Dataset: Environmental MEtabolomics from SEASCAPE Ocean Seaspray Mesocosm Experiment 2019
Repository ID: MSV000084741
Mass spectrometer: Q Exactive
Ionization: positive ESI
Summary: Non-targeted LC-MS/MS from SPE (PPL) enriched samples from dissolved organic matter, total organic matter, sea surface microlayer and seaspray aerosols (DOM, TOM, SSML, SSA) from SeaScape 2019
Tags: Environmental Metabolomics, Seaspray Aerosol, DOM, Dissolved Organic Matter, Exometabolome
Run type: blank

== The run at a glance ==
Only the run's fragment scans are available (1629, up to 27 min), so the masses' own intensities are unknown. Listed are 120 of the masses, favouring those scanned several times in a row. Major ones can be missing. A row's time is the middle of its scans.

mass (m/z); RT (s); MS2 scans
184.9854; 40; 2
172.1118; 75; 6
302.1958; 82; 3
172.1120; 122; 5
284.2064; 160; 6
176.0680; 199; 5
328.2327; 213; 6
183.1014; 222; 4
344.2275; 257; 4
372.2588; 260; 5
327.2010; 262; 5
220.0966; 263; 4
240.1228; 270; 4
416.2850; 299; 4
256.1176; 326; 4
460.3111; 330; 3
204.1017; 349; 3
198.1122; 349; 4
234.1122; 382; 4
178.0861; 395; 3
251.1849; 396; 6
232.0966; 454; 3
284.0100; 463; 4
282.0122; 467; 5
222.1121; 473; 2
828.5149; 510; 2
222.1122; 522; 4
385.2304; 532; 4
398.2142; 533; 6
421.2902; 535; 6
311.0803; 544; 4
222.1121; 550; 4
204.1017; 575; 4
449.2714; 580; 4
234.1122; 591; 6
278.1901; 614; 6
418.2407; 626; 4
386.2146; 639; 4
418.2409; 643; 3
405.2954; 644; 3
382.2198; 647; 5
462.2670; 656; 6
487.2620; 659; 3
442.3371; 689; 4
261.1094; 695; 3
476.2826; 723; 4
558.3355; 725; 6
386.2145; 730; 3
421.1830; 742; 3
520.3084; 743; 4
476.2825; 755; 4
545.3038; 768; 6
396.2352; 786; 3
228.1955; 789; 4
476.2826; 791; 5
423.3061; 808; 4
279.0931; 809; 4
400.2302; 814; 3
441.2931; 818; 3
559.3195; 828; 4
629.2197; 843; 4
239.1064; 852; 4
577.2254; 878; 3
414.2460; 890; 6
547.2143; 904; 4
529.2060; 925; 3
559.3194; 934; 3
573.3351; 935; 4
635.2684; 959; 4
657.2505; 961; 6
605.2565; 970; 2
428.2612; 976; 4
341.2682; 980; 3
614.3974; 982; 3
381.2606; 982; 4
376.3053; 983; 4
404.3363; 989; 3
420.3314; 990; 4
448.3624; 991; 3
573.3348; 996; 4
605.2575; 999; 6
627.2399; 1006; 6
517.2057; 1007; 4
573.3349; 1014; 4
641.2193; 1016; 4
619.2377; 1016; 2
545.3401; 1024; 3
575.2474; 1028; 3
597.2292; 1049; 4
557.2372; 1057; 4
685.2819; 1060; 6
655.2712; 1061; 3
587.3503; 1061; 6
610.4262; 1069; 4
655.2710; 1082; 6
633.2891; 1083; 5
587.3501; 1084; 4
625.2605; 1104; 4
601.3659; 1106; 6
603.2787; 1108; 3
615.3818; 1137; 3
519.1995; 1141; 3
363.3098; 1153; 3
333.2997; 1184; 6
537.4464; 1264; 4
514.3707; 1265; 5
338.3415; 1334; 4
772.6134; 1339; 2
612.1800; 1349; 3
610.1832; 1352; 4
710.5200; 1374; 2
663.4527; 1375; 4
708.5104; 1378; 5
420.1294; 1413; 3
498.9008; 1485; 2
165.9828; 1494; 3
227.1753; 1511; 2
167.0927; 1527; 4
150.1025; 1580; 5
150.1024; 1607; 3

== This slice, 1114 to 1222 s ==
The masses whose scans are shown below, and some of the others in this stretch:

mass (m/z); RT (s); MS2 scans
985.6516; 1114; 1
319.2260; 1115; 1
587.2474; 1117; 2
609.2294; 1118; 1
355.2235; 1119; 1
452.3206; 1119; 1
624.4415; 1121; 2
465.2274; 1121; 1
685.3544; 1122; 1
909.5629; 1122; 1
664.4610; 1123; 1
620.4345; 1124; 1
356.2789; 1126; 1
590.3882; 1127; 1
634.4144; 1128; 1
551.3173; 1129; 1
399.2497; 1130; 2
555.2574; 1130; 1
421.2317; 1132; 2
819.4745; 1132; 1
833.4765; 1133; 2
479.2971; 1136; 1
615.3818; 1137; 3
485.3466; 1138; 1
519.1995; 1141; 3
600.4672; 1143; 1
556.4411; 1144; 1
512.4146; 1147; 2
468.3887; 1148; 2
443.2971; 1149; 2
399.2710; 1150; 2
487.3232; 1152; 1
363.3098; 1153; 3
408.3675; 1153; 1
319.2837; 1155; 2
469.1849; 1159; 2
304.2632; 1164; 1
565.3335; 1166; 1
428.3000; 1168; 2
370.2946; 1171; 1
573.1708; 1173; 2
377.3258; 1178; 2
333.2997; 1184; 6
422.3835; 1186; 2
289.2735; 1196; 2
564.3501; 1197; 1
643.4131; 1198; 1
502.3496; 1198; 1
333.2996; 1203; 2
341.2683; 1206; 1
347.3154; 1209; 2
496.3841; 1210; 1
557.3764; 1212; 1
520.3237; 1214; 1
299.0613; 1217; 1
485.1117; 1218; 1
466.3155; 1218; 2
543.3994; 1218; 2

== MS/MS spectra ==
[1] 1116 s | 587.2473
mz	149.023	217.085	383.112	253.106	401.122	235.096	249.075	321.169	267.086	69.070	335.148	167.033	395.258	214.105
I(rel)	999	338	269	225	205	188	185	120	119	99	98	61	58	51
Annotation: Tentative composition C31H39O11+.
Assigned peaks:
m/z 401.122 C21H21O8+
m/z 395.258 C26H35O3+
m/z 383.112 C21H19O7+
m/z 335.148 C18H23O6+
m/z 321.169 C18H25O5+
m/z 267.086 C13H15O6+
m/z 253.106 C13H17O5+
m/z 249.075 C13H13O5+
m/z 235.096 C13H15O4+
m/z 217.085 C13H13O3+
m/z 167.033 C8H7O4+
m/z 149.023 C8H5O3+
m/z 69.070 C5H9+

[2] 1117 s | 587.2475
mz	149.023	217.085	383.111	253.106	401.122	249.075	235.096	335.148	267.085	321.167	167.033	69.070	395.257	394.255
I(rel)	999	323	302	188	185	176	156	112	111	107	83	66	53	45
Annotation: Tentative composition C31H39O11+.
Assigned peaks:
m/z 401.122 C21H21O8+
m/z 395.257 C26H35O3+
m/z 383.111 C21H19O7+
m/z 335.148 C18H23O6+
m/z 267.085 C13H15O6+
m/z 253.106 C13H17O5+
m/z 249.075 C13H13O5+
m/z 235.096 C13H15O4+
m/z 217.085 C13H13O3+
m/z 167.033 C8H7O4+
m/z 149.023 C8H5O3+
m/z 69.070 C5H9+

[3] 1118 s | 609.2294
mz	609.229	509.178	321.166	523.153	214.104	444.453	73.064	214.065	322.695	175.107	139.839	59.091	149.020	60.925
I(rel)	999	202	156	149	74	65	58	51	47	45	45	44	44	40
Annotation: Tentative composition C31H38NaO11+. This ion alone may not settle the call.

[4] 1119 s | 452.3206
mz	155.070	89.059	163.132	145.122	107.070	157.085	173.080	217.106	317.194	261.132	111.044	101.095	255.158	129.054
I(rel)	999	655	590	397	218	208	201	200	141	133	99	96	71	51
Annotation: [M+NH4]+ of C22H42O8, probably Bis[2-(2-butoxyethoxy)ethyl] hexandioate, CCCCOCCOCCOC(=O)CCCCC(=O)OCCOCCOCCCC.
Assigned peaks:
m/z 217.106 C10H17O5+
m/z 173.080 C8H13O4+
m/z 163.132 C8H19O3+ (piece *OCCOCCOCCCC)
m/z 157.085 C8H13O3+
m/z 155.070 C8H11O3+
m/z 145.122 C8H17O2+ (piece *CCOCCOCCCC)
m/z 129.054 C6H9O3+
m/z 111.044 C6H7O2+
m/z 107.070 C4H11O3+
m/z 101.095 C6H13O+ (piece *CCOCCCC)
m/z 89.059 C4H9O2+
Structure candidates for C22H42O8 [M+NH4]+, most likely first:
71% Bis[2-(2-butoxyethoxy)ethyl] hexandioate, CCCCOCCOCCOC(=O)CCCCC(=O)OCCOCCOCCCC
3% bis[2-(2-butoxyethoxy)ethyl] 2-propylpropanedioate, CCCCOCCOCCOC(=O)C(CCC)C(=O)OCCOCCOCCCC
26% other

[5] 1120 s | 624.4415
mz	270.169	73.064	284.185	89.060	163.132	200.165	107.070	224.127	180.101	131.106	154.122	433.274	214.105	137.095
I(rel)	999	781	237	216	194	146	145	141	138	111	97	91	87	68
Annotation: Fragments with one fitting formula: 163.132 C8H19O3+, 154.122 C9H16NO+, 131.106 C7H15O2+, 107.070 C4H11O3+, 89.060 C4H9O2+, 73.064 C4H9O+. Often a marker: 89.060 (polyethylene glycol unit); isomers are possible.

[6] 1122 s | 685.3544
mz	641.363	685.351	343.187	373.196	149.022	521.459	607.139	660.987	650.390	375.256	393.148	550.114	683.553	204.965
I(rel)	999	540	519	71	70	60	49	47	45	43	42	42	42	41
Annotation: Tentative composition C36H54NaO11+. This scan alone may not settle the call.
Assigned peaks:
m/z 685.351 C36H54NaO11+ (precursor)
m/z 641.363 C35H54NaO9+ (CO2 lost)
m/z 343.187 C19H28NaO4+
m/z 149.022 C8H5O3+

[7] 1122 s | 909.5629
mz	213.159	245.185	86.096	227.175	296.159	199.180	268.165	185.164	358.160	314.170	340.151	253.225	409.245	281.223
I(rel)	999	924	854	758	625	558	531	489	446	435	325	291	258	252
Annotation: Fragments with one fitting formula: 86.096 C5H12N+. Often a marker: 86.096 (leucine or isoleucine immonium); isomers are possible.

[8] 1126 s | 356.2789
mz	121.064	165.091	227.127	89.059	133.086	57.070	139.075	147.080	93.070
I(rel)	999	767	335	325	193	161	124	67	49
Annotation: [M+NH4]+ of C20H34O4, probably CC(C)(C)CC(C)(C)c1ccc(OCCOCCOCCO)cc1. Likely class: Benzene and substituted derivatives.
Assigned peaks:
m/z 227.127 C12H19O4+ (piece *c1ccc(OCCOCCOCCO)cc1)
m/z 165.091 C10H13O2+
m/z 147.080 C10H11O+
m/z 139.075 C8H11O2+
m/z 121.064 C8H9O+
m/z 93.070 C7H9+
m/z 57.070 C4H9+ (piece *C(C)(C)C)
Structure candidates for C20H34O4 [M+NH4]+, most likely first:
71% CC(C)(C)CC(C)(C)c1ccc(OCCOCCOCCO)cc1
29% other

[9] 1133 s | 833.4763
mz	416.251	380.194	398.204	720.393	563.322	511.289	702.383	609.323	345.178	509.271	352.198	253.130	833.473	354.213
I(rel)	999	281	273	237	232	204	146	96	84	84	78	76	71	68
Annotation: Ion C43H66N6NaO9+, likely [M+Na]+ of C43H66N6O9; structure open.
Assigned peaks:
m/z 833.473 C43H66N6NaO9+ (precursor)
m/z 702.383 C37H53N5NaO7+
m/z 416.251 C21H35N3NaO4+
m/z 380.194 C20H27N3NaO3+
m/z 354.213 C16H28N5O4+
m/z 345.178 C17H26N2NaO4+

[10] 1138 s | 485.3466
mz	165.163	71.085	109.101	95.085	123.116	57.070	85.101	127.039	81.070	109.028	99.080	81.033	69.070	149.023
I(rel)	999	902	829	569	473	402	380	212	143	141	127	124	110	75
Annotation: Tentative composition C27H49O7+.
Assigned peaks:
m/z 165.163 C12H21+
m/z 149.023 C8H5O3+
m/z 127.039 C6H7O3+
m/z 123.116 C9H15+
m/z 109.101 C8H13+
m/z 109.028 C6H5O2+
m/z 99.080 C6H11O+
m/z 95.085 C7H11+
m/z 85.101 C6H13+
m/z 81.070 C6H9+
m/z 81.033 C5H5O+
m/z 71.085 C5H11+
m/z 69.070 C5H9+
m/z 57.070 C4H9+

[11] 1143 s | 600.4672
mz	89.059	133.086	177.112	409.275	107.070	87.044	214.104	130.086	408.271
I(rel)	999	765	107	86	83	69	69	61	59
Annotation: [M+NH4]+ of C30H62O10; probably Polidocanol, CCCCCCCCCCCCOCCOCCOCCOCCOCCOCCOCCOCCOCCO or a near isomer. Likely class: Organooxygen compounds.
Assigned peaks:
m/z 177.112 C8H17O4+
m/z 133.086 C6H13O3+
m/z 107.070 C4H11O3+
m/z 89.059 C4H9O2+
m/z 87.044 C4H7O2+

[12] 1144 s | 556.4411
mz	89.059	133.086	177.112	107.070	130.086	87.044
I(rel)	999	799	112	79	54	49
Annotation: [M+NH4]+ of C28H58O9; probably Octaethylene glycol monododecyl ether, CCCCCCCCCCCCOCCOCCOCCOCCOCCOCCOCCOCCO or a near isomer. Likely class: Organooxygen compounds.
Assigned peaks:
m/z 177.112 C8H17O4+
m/z 133.086 C6H13O3+
m/z 107.070 C4H11O3+
m/z 89.059 C4H9O2+
m/z 87.044 C4H7O2+

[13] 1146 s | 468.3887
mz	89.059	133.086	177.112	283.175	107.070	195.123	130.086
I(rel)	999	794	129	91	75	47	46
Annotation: Ion C24H54NO7+, likely [M+NH4]+ of C24H50O7; structure open. Likely class: Organooxygen compounds.
Assigned peaks:
m/z 283.175 C12H27O7+
m/z 195.123 C8H19O5+
m/z 107.070 C4H11O3+
Structure candidates for C24H50O7 [M+NH4]+, most likely first:
38% Hexaethylene glycol monododecyl ether, CCCCCCCCCCCCOCCOCCOCCOCCOCCOCCO
5% CCCCCCCCCCC(C)OCCOCCOCCOCCOCCOCCO (in silico)
57% other

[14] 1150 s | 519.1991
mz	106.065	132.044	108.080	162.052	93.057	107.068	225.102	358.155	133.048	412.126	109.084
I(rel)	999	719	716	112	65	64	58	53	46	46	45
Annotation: Ion C29H26F3N4O2+, likely [M+H]+ of C29H25F3N4O2; structure open. Likely class: Benzene and substituted derivatives.
Assigned peaks:
m/z 358.155 C22H20N3O2+
m/z 225.102 C14H13N2O+
m/z 162.052 C7H7F3N+
m/z 132.044 C8H6NO+
m/z 108.080 C7H10N+
m/z 106.065 C7H8N+

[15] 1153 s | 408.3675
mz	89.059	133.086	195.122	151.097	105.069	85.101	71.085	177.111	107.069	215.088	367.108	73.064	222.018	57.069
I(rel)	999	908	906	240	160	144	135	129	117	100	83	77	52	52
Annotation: [M+NH4]+ of C22H46O5; a weak lead is 2-[2-[2-(2-tetradecoxyethoxy)ethoxy]ethoxy]ethanol, CCCCCCCCCCCCCCOCCOCCOCCOCCO or something close to it. Likely class: Organooxygen compounds.
Assigned peaks:
m/z 195.122 C8H19O5+
m/z 151.097 C6H15O4+
m/z 107.069 C4H11O3+
m/z 105.069 C8H9+
m/z 85.101 C6H13+
m/z 73.064 C4H9O+
m/z 71.085 C5H11+
m/z 57.069 C4H9+

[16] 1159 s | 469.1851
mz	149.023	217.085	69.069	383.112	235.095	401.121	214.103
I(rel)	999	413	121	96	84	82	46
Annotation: Tentative composition C26H29O8+.
Assigned peaks:
m/z 383.112 C21H19O7+ (C5H10O lost)
m/z 235.095 C13H15O4+
m/z 217.085 C13H13O3+
m/z 149.023 C8H5O3+
m/z 69.069 C5H9+

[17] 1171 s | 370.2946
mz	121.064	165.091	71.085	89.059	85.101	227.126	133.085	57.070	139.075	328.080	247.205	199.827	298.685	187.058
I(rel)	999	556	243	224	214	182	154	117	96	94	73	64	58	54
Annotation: Ion C21H40NO4+, likely [M+NH4]+ of C21H36O4; structure open. Likely class: Phenol ethers.
Assigned peaks:
m/z 165.091 C10H13O2+
m/z 139.075 C8H11O2+
m/z 121.064 C8H9O+
m/z 85.101 C6H13+
m/z 71.085 C5H11+
m/z 57.070 C4H9+
Structure candidates for C21H36O4 [M+NH4]+, most likely first:
29% CCCCCCC(C)(C)c1ccc(OCCOCCOCCO)cc1
71% other

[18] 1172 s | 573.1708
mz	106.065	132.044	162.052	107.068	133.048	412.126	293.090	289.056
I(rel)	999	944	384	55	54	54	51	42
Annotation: [M+H]+ of C29H22F6N4O2; best candidate, uncertain: O=C(Nc1ccc(Cc2ccc(NC(=O)Nc3ccccc3C(F)(F)F)cc2)cc1)Nc1ccccc1C(F)(F)F. Likely class: Benzene and substituted derivatives.
Assigned peaks:
m/z 412.126 C22H17F3N3O2+
m/z 293.090 C15H12F3N2O+
m/z 162.052 C7H7F3N+
m/z 132.044 C8H6NO+
m/z 106.065 C7H8N+
Structure candidates for C29H22F6N4O2 [M+H]+, most likely first:
56% O=C(Nc1ccc(Cc2ccc(NC(=O)Nc3ccccc3C(F)(F)F)cc2)cc1)Nc1ccccc1C(F)(F)F
11% O=C(Nc1ccc(Cc2ccc(NC(=O)Nc3cccc(C(F)(F)F)c3)cc2)cc1)Nc1cccc(C(F)(F)F)c1
33% other

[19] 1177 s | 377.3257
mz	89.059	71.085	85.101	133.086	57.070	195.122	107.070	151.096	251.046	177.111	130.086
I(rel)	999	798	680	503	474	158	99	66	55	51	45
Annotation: Ion C21H45O5+, likely [M+H]+ of C21H44O5; structure open. Likely class: Organooxygen compounds.
Assigned peaks:
m/z 195.122 C8H19O5+
m/z 151.096 C6H15O4+
m/z 107.070 C4H11O3+
m/z 85.101 C6H13+
m/z 71.085 C5H11+
m/z 57.070 C4H9+
Structure candidates for C21H44O5 [M+H]+, most likely first:
57% 2-[2-[2-(2-tridecoxyethoxy)ethoxy]ethoxy]ethanol, CCCCCCCCCCCCCOCCOCCOCCOCCO
43% other

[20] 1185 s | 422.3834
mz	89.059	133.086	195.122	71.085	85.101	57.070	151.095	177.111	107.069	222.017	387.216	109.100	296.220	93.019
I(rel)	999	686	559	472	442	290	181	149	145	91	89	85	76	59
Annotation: [M+NH4]+ of C23H48O5; a weak lead is 2-[2-[2-(2-pentadecoxyethoxy)ethoxy]ethoxy]ethanol, CCCCCCCCCCCCCCCOCCOCCOCCOCCO or something close to it. Likely class: Organooxygen compounds.
Assigned peaks:
m/z 195.122 C8H19O5+
m/z 151.095 C6H15O4+
m/z 109.100 C8H13+
m/z 107.069 C4H11O3+
m/z 85.101 C6H13+
m/z 71.085 C5H11+
m/z 57.070 C4H9+

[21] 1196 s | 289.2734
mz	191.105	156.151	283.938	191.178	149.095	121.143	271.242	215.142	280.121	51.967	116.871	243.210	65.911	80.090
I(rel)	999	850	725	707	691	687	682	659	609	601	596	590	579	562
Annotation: Tentative composition C17H37O3+. This scan alone may not settle the call.

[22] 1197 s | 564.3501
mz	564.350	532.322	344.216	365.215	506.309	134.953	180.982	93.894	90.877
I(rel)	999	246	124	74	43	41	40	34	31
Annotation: Ion C29H51NNaO8+, likely [M+Na]+ of C29H51NO8; structure open. This scan alone may not settle the call.
Assigned peaks:
m/z 564.350 C29H51NNaO8+ (precursor)
m/z 532.322 C28H47NNaO7+ (CH4O lost)

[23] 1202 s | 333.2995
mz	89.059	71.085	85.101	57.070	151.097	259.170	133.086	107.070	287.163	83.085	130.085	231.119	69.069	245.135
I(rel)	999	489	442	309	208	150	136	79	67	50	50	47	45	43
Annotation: [M+H]+ of C19H40O4; a weak lead is 2-[2-(2-tridecoxyethoxy)ethoxy]ethanol, CCCCCCCCCCCCCOCCOCCOCCO or something close to it. Likely class: Organooxygen compounds.
Assigned peaks:
m/z 151.097 C6H15O4+
m/z 107.070 C4H11O3+
m/z 85.101 C6H13+
m/z 83.085 C6H11+
m/z 71.085 C5H11+
m/z 69.069 C5H9+
m/z 57.070 C4H9+

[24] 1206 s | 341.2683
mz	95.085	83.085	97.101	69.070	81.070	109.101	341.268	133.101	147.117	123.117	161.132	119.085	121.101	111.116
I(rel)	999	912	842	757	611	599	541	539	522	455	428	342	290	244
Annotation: Ion formula C20H37O4+; adduct and structure open. Likely class: Fatty Acyls.
Assigned peaks:
m/z 341.268 C20H37O4+ (precursor)
m/z 161.132 C12H17+
m/z 147.117 C11H15+
m/z 133.101 C10H13+
m/z 123.117 C9H15+
m/z 121.101 C9H13+
m/z 119.085 C9H11+
m/z 111.116 C8H15+
m/z 109.101 C8H13+
m/z 97.101 C7H13+
m/z 95.085 C7H11+
m/z 83.085 C6H11+
m/z 81.070 C6H9+
m/z 69.070 C5H9+

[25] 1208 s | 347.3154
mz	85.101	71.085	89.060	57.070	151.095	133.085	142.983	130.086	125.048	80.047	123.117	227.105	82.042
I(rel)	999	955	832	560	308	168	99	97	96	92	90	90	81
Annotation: [M+H]+ of C20H42O4; a weak lead is 2-[2-(2-tetradecoxyethoxy)ethoxy]ethanol, CCCCCCCCCCCCCCOCCOCCOCCO or something close to it. Likely class: Organooxygen compounds.
Assigned peaks:
m/z 123.117 C9H15+
m/z 85.101 C6H13+
m/z 71.085 C5H11+
m/z 57.070 C4H9+
Structure candidates for C20H42O4 [M+H]+, most likely first:
40% 2-[2-(2-tetradecoxyethoxy)ethoxy]ethanol, CCCCCCCCCCCCCCOCCOCCOCCO
60% other

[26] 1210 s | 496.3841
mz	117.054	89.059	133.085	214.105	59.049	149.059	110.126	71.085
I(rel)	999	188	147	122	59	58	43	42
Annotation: Ion C25H54NO8+, likely [M+NH4]+ of C25H50O8; structure open. Likely class: Carboxylic acids and derivatives.
Assigned peaks:
m/z 149.059 C9H9O2+
m/z 133.085 C6H13O3+
m/z 117.054 C5H9O3+
m/z 89.059 C4H9O2+
m/z 71.085 C5H11+
m/z 59.049 C3H7O+
Structure candidates for C25H50O8 [M+NH4]+, most likely first:
55% CCCCCCCCCCCCOCCOCCOCCOCCOCCOCC(=O)OC
45% other

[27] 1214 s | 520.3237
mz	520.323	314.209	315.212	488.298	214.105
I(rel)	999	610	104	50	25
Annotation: Ion C27H47NNaO7+, likely [M+Na]+ of C27H47NO7; structure open.
Assigned peaks:
m/z 520.323 C27H47NNaO7+ (precursor)
m/z 488.298 C26H43NNaO6+ (CH4O lost)
m/z 314.209 C18H29NNaO2+
m/z 214.105 C8H17NNaO4+

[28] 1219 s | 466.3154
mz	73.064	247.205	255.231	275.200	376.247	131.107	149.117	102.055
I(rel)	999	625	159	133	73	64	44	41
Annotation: Ion formula C26H44NO6+; adduct and structure open.
Assigned peaks:
m/z 376.247 C22H34NO4+ (C4H10O2 lost)
m/z 275.200 C18H27O2+
m/z 255.231 C16H31O2+
m/z 247.205 C17H27O+
m/z 149.117 C7H17O3+
m/z 131.107 C7H15O2+
m/z 102.055 C4H8NO2+
m/z 73.064 C4H9O+

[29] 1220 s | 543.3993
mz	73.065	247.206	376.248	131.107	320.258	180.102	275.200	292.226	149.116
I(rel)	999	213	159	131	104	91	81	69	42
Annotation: Fragments with one fitting formula: 131.107 C7H15O2+, 73.065 C4H9O+.

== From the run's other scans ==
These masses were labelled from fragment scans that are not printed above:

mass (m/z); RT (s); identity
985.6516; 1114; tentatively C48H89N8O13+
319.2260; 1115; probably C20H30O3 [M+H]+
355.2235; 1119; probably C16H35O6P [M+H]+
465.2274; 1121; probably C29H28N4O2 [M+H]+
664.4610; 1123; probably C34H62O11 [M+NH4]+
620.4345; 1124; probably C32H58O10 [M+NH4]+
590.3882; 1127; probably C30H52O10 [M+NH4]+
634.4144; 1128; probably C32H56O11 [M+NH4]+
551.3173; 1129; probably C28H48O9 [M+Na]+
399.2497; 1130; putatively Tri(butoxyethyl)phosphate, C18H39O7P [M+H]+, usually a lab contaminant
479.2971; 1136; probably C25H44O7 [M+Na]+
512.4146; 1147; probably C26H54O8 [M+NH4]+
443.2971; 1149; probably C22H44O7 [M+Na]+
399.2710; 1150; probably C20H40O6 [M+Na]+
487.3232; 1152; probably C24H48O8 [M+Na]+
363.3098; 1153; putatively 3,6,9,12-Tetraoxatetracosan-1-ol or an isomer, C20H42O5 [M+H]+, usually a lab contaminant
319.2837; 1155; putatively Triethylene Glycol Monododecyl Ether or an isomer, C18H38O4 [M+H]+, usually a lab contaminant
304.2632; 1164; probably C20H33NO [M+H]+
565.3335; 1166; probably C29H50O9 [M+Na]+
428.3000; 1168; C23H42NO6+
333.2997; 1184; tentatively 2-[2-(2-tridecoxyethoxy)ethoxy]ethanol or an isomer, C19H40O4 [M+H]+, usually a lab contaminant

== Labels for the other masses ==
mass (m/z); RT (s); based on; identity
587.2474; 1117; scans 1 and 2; tentatively C31H39O11+
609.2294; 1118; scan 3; tentatively C31H38NaO11+
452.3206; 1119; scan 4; likely Bis[2-(2-butoxyethoxy)ethyl] hexandioate, C22H42O8 [M+NH4]+, usually a lab contaminant
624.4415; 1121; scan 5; unknown
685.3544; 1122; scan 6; tentatively C36H54NaO11+
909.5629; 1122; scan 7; unknown
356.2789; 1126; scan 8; likely CC(C)(C)CC(C)(C)c1ccc(OCCOCCOCCO)cc1, C20H34O4 [M+NH4]+, usually a lab contaminant
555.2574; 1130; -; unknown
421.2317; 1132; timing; probably [M+Na]+ of the molecule that gives 399.2497 (putatively Tri(butoxyethyl)phosphate), usually a lab contaminant
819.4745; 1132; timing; probably [2M+Na]+ of the molecule that gives 399.2497 (putatively Tri(butoxyethyl)phosphate), usually a lab contaminant
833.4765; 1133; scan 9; probably C43H66N6O9 [M+Na]+
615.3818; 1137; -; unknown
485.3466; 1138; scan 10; tentatively C27H49O7+
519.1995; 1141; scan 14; probably C29H25F3N4O2 [M+H]+
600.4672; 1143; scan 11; likely Polidocanol or an isomer, C30H62O10 [M+NH4]+, usually a lab contaminant
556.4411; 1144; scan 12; likely Octaethylene glycol monododecyl ether or an isomer, C28H58O9 [M+NH4]+, usually a lab contaminant
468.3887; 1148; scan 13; probably C24H50O7 [M+NH4]+
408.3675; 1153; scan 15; tentatively 2-[2-[2-(2-tetradecoxyethoxy)ethoxy]ethoxy]ethanol or an isomer, C22H46O5 [M+NH4]+, usually a lab contaminant
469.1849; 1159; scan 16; tentatively C26H29O8+
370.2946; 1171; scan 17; probably C21H36O4 [M+NH4]+
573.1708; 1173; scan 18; tentatively O=C(Nc1ccc(Cc2ccc(NC(=O)Nc3ccccc3C(F)(F)F)cc2)cc1)Nc1ccccc1C(F)(F)F, C29H22F6N4O2 [M+H]+
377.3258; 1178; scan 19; probably C21H44O5 [M+H]+
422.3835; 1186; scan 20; tentatively 2-[2-[2-(2-pentadecoxyethoxy)ethoxy]ethoxy]ethanol or an isomer, C23H48O5 [M+NH4]+, usually a lab contaminant
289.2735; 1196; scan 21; tentatively C17H37O3+
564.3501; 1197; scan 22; probably C29H51NO8 [M+Na]+
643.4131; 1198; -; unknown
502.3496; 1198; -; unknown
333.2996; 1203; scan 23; tentatively 2-[2-(2-tridecoxyethoxy)ethoxy]ethanol or an isomer, C19H40O4 [M+H]+, usually a lab contaminant
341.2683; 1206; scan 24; C20H37O4+
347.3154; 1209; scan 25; tentatively 2-[2-(2-tetradecoxyethoxy)ethoxy]ethanol or an isomer, C20H42O4 [M+H]+, usually a lab contaminant
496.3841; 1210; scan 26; probably C25H50O8 [M+NH4]+
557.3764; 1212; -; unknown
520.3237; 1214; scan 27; probably C27H47NO7 [M+Na]+
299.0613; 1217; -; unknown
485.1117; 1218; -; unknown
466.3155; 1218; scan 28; C26H44NO6+
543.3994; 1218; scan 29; unknown

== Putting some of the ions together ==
- At 1130 s, 3 masses probably come from one molecule, putatively Tri(butoxyethyl)phosphate (C18H39O7P), usually a lab contaminant: 399.2497 [M+H]+, 421.2317 [M+Na]+ and 819.4745 [2M+Na]+.